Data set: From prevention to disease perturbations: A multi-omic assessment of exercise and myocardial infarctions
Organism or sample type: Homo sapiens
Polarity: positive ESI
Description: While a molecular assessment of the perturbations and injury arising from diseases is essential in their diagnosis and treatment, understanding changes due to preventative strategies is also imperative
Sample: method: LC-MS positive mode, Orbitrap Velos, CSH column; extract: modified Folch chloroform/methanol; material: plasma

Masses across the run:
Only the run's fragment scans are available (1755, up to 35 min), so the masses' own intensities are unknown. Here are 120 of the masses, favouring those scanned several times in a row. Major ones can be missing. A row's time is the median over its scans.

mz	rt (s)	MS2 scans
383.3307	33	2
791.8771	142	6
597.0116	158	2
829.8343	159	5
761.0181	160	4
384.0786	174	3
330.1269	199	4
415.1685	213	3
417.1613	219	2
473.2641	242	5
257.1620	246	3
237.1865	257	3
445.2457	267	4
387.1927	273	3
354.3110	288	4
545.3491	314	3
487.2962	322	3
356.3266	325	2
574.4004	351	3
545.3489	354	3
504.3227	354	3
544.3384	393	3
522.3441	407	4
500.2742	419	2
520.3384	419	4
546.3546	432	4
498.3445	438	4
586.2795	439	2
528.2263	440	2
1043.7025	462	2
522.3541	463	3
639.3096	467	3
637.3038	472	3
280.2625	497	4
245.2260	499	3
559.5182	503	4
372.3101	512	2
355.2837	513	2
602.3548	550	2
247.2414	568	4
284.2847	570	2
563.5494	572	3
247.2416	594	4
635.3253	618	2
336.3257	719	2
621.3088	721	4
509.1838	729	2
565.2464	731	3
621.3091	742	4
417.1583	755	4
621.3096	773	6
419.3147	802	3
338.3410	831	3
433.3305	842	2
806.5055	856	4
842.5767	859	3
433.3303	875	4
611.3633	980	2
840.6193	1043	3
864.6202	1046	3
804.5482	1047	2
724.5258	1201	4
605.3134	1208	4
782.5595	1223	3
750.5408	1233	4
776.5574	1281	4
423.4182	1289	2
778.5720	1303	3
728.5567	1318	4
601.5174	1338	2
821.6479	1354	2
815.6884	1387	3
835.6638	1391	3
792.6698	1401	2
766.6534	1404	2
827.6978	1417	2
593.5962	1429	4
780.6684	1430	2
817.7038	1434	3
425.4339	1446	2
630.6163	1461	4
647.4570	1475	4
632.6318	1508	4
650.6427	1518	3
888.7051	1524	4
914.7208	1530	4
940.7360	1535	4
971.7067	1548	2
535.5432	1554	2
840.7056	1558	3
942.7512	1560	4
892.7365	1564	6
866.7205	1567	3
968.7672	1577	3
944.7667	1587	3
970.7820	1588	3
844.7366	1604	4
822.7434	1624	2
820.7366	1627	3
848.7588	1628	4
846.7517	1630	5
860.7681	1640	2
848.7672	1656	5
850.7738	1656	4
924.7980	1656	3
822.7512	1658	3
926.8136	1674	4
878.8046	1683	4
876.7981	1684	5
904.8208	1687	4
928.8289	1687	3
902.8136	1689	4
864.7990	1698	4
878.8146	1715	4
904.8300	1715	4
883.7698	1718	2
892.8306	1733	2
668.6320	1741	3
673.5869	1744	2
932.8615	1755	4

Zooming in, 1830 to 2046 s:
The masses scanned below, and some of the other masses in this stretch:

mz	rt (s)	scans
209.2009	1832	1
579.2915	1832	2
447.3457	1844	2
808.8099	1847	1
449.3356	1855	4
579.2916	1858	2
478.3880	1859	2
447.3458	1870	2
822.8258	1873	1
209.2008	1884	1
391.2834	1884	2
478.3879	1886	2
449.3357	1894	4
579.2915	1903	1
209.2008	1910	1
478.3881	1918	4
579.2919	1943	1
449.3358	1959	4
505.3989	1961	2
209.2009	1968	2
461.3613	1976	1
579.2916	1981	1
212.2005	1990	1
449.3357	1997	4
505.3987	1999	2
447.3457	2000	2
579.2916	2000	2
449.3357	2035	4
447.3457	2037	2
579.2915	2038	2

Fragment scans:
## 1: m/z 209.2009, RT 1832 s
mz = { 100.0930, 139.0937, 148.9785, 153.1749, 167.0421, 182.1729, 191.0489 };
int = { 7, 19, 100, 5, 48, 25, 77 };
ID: Likely siloxane background ion. This scan alone may not settle the call. Estimated probability 0.79.

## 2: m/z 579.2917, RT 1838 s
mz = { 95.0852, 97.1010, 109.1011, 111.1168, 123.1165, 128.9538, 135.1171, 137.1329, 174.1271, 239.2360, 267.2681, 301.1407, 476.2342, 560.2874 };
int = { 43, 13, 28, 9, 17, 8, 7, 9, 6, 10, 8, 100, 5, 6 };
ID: Best ion formula, uncertain: C32H44NaO8+. Estimated probability 0.59.
Peaks:
95.0852 C7H11+
97.1010 C7H13+
109.1011 C8H13+
111.1168 C8H15+
123.1165 C9H15+
135.1171 C10H15+
137.1329 C10H17+
239.2360 C16H31O+
267.2681 C18H35O+
301.1407 C16H22NaO4+

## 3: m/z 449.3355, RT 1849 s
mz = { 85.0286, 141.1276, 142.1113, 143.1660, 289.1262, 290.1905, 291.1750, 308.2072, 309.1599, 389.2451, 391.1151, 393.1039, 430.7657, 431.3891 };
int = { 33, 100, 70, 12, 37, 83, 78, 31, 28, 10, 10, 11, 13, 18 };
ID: Best ion formula, uncertain: C26H45N2O4+. This scan alone may not settle the call.

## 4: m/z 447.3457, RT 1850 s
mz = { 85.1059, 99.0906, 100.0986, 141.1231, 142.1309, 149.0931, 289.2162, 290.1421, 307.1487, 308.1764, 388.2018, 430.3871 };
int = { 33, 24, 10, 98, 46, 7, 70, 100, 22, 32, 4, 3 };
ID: Best ion formula, uncertain: C28H47O4+. Much of the strong signal is not assigned to this ion.

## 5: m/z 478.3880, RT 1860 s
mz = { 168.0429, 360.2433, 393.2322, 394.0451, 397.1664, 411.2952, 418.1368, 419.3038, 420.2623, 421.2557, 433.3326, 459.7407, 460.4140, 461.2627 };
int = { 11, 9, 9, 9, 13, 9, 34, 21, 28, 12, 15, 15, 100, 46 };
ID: Best ion formula, uncertain: C29H52NO4+. Much of the strong signal is not assigned to this ion.

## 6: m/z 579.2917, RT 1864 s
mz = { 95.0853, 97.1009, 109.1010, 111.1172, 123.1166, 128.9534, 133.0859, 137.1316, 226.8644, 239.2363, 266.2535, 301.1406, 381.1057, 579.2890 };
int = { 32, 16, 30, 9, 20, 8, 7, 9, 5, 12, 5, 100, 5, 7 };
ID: Best ion formula, uncertain: C32H44NaO8+. Estimated probability 0.59.
Peaks:
95.0853 C7H11+
97.1009 C7H13+
109.1010 C8H13+
111.1172 C8H15+
123.1166 C9H15+
137.1316 C10H17+
239.2363 C16H31O+
301.1406 C16H22NaO4+
579.2890 C32H44NaO8+ precursor

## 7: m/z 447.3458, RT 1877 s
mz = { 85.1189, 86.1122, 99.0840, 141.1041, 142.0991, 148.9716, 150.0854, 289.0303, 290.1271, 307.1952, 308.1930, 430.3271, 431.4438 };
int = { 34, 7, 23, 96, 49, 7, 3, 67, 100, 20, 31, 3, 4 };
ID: Best ion formula, uncertain: C28H47O4+. This scan alone may not settle the call. Much of the strong signal is not assigned to this ion.

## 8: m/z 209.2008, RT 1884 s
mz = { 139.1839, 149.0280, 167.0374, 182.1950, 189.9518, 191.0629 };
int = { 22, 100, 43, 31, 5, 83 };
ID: Best ion formula, uncertain: C13H25N2+. Possibly formed in the source. Much of the strong signal is not assigned to this ion.

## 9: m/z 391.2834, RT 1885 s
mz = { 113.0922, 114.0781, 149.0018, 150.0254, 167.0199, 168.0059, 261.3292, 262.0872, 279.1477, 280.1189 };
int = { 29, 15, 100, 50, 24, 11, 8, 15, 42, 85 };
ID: Best ion formula, uncertain: C24H39O4+. This scan alone may not settle the call. Much of the strong signal is not assigned to this ion.

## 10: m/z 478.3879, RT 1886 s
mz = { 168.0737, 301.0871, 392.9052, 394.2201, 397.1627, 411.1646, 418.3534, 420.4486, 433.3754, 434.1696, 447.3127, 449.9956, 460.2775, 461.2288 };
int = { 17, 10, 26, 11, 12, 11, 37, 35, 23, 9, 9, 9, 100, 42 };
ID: Best ion formula, uncertain: C29H52NO4+. This scan alone may not settle the call. Much of the strong signal is not assigned to this ion.

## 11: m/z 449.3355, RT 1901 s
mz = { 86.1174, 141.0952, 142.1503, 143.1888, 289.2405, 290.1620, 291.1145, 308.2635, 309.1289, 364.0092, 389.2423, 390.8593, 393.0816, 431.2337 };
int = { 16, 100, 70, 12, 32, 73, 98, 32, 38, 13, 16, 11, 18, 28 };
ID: Best ion formula, uncertain: C26H45N2O4+. This scan alone may not settle the call. Much of the strong signal is not assigned to this ion.

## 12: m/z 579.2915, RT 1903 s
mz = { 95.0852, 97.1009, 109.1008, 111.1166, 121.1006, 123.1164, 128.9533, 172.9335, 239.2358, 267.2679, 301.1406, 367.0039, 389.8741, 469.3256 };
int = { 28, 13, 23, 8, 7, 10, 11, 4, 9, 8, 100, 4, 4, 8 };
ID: Best ion formula, uncertain: C32H44NaO8+. Estimated probability 0.59.
Peaks:
95.0852 C7H11+
97.1009 C7H13+
109.1008 C8H13+
111.1166 C8H15+
121.1006 C9H13+
123.1164 C9H15+
239.2358 C16H31O+
267.2679 C18H35O+
301.1406 C16H22NaO4+

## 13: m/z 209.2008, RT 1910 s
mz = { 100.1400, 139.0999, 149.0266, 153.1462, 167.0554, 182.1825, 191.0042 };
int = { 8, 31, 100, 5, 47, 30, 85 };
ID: Best ion formula, uncertain: C13H25N2+. Possibly formed in the source. Much of the strong signal is not assigned to this ion.

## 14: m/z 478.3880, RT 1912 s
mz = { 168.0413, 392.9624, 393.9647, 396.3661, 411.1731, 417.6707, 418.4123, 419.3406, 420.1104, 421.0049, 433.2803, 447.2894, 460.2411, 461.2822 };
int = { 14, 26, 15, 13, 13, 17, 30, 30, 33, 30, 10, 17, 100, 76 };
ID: Best ion formula, uncertain: C29H52NO4+. This scan alone may not settle the call. Much of the strong signal is not assigned to this ion.

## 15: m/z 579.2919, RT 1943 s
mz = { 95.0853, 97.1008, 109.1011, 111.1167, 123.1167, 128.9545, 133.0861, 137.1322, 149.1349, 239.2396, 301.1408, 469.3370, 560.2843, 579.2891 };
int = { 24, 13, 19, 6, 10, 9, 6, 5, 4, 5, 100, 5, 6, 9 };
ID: Best ion formula, uncertain: C32H44NaO8+. Estimated probability 0.59.
Peaks:
95.0853 C7H11+
97.1008 C7H13+
109.1011 C8H13+
111.1167 C8H15+
123.1167 C9H15+
137.1322 C10H17+
301.1408 C16H22NaO4+
579.2891 C32H44NaO8+ precursor

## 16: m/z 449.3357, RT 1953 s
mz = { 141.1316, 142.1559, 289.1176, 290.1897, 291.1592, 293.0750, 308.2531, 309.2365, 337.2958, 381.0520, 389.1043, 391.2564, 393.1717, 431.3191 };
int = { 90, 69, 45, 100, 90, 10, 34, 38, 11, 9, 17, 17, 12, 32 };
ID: Best ion formula, uncertain: C26H45N2O4+. This scan alone may not settle the call.

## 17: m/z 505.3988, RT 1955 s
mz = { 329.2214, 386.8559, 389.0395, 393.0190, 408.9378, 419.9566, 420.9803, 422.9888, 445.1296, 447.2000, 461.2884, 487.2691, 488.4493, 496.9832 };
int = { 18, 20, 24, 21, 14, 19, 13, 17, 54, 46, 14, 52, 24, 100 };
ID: Best ion formula, uncertain: C30H53N2O4+. This scan alone may not settle the call. Much of the strong signal is not assigned to this ion.

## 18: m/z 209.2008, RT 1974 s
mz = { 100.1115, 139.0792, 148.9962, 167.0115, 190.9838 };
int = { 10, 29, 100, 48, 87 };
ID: Likely siloxane background ion. This scan alone may not settle the call. Estimated probability 0.93.

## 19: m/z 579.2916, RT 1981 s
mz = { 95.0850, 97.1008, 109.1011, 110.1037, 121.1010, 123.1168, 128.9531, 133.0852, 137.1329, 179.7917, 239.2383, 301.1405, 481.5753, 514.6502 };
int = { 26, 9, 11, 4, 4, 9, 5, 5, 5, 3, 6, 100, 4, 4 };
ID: Best ion formula, uncertain: C32H44NaO8+. Estimated probability 0.59.
Peaks:
95.0850 C7H11+
97.1008 C7H13+
109.1011 C8H13+
121.1010 C9H13+
123.1168 C9H15+
137.1329 C10H17+
301.1405 C16H22NaO4+

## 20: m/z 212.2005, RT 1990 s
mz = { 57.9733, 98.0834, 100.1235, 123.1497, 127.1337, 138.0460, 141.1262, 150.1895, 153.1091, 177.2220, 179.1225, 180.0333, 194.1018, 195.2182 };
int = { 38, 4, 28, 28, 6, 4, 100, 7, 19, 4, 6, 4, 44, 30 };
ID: Best ion formula, uncertain: C13H26NO+. Much of the strong signal is not assigned to this ion.

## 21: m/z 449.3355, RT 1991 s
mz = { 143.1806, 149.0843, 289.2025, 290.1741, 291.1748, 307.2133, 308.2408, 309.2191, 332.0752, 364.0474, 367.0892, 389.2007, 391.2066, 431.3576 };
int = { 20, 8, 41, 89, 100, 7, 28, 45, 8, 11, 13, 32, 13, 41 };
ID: Best ion formula, uncertain: C26H45N2O4+. This scan alone may not settle the call.

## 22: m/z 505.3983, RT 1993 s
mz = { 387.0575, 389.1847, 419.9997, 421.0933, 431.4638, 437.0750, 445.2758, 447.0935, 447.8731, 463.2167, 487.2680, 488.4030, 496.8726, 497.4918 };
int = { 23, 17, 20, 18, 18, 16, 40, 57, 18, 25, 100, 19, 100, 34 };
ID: Best ion formula, uncertain: C30H53N2O4+. This scan alone may not settle the call. Much of the strong signal is not assigned to this ion.

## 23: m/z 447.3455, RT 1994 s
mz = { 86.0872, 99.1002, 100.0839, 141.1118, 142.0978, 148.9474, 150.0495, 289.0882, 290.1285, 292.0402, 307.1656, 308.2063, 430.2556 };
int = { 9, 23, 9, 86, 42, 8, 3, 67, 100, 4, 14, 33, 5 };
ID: Best ion formula, uncertain: C28H47O4+. Much of the strong signal is not assigned to this ion.

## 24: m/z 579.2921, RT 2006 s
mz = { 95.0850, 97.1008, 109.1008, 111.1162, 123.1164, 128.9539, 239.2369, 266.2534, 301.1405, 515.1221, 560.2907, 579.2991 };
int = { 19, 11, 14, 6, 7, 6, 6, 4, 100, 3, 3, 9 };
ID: Best ion formula, uncertain: C32H44NaO8+. Estimated probability 0.59.
Peaks:
95.0850 C7H11+
97.1008 C7H13+
109.1008 C8H13+
111.1162 C8H15+
123.1164 C9H15+
239.2369 C16H31O+
301.1405 C16H22NaO4+
579.2991 C32H44NaO8+ precursor

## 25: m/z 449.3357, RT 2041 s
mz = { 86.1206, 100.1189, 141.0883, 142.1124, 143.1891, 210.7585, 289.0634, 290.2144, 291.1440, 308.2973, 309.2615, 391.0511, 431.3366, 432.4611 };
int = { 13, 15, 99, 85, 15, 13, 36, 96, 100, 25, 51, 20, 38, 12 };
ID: Best ion formula, uncertain: C26H45N2O4+. This scan alone may not settle the call.

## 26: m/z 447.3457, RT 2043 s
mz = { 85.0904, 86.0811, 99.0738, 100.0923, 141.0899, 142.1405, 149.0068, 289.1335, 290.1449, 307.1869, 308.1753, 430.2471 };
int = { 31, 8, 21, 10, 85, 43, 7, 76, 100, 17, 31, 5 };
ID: Best ion formula, uncertain: C28H47O4+. This scan alone may not settle the call. Much of the strong signal is not assigned to this ion.

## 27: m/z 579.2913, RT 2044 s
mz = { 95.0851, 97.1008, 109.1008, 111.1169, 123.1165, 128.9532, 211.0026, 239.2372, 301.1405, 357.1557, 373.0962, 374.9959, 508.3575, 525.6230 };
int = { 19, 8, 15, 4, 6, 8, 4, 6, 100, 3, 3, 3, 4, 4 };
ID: Best ion formula, uncertain: C32H44NaO8+. Estimated probability 0.59.
Peaks:
95.0851 C7H11+
97.1008 C7H13+
109.1008 C8H13+
123.1165 C9H15+
239.2372 C16H31O+
301.1405 C16H22NaO4+

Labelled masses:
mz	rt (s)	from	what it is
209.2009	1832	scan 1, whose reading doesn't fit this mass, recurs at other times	unlabelled (perhaps background, or a peak's tail)
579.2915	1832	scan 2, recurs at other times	tentatively C32H44NaO8+ (perhaps background, or a peak's tail)
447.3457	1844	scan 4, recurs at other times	tentatively C28H47O4+ (the spectrum may be mixed) (perhaps background, or a peak's tail)
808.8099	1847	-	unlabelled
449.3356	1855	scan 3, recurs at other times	tentatively C26H45N2O4+ (perhaps background, or a peak's tail)
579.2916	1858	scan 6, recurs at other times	tentatively C32H44NaO8+ (perhaps background, or a peak's tail)
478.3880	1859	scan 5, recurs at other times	tentatively C29H52NO4+ (the spectrum may be mixed) (perhaps background, or a peak's tail)
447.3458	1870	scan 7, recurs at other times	tentatively C28H47O4+ (the spectrum may be mixed) (perhaps background, or a peak's tail)
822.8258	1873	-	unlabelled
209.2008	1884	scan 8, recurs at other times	tentatively C13H25N2+ (the spectrum may be mixed) (perhaps background, or a peak's tail)
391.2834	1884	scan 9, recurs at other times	tentatively C24H39O4+ (the spectrum may be mixed) (perhaps background, or a peak's tail)
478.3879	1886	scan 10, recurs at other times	tentatively C29H52NO4+ (the spectrum may be mixed) (perhaps background, or a peak's tail)
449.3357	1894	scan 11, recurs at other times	tentatively C26H45N2O4+ (the spectrum may be mixed) (perhaps background, or a peak's tail)
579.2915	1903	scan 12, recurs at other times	tentatively C32H44NaO8+ (perhaps background, or a peak's tail)
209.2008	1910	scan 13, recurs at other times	tentatively C13H25N2+ (the spectrum may be mixed) (perhaps background, or a peak's tail)
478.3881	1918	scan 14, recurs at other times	tentatively C29H52NO4+ (the spectrum may be mixed) (perhaps background, or a peak's tail)
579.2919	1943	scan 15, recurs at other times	tentatively C32H44NaO8+ (perhaps background, or a peak's tail)
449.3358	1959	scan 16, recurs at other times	tentatively C26H45N2O4+ (perhaps background, or a peak's tail)
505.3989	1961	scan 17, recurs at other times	tentatively C30H53N2O4+ (the spectrum may be mixed) (perhaps background, or a peak's tail)
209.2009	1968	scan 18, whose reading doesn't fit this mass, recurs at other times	unlabelled (perhaps background, or a peak's tail)
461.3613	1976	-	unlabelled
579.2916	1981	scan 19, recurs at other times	tentatively C32H44NaO8+ (perhaps background, or a peak's tail)
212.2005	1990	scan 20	tentatively C13H26NO+ (the spectrum may be mixed)
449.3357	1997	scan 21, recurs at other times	tentatively C26H45N2O4+ (perhaps background, or a peak's tail)
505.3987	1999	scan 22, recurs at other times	tentatively C30H53N2O4+ (the spectrum may be mixed) (perhaps background, or a peak's tail)
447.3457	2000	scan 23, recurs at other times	tentatively C28H47O4+ (the spectrum may be mixed) (perhaps background, or a peak's tail)
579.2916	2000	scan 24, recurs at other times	tentatively C32H44NaO8+ (perhaps background, or a peak's tail)
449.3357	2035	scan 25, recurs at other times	tentatively C26H45N2O4+ (perhaps background, or a peak's tail)
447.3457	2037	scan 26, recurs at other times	tentatively C28H47O4+ (the spectrum may be mixed) (perhaps background, or a peak's tail)
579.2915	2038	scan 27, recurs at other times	tentatively C32H44NaO8+ (perhaps background, or a peak's tail)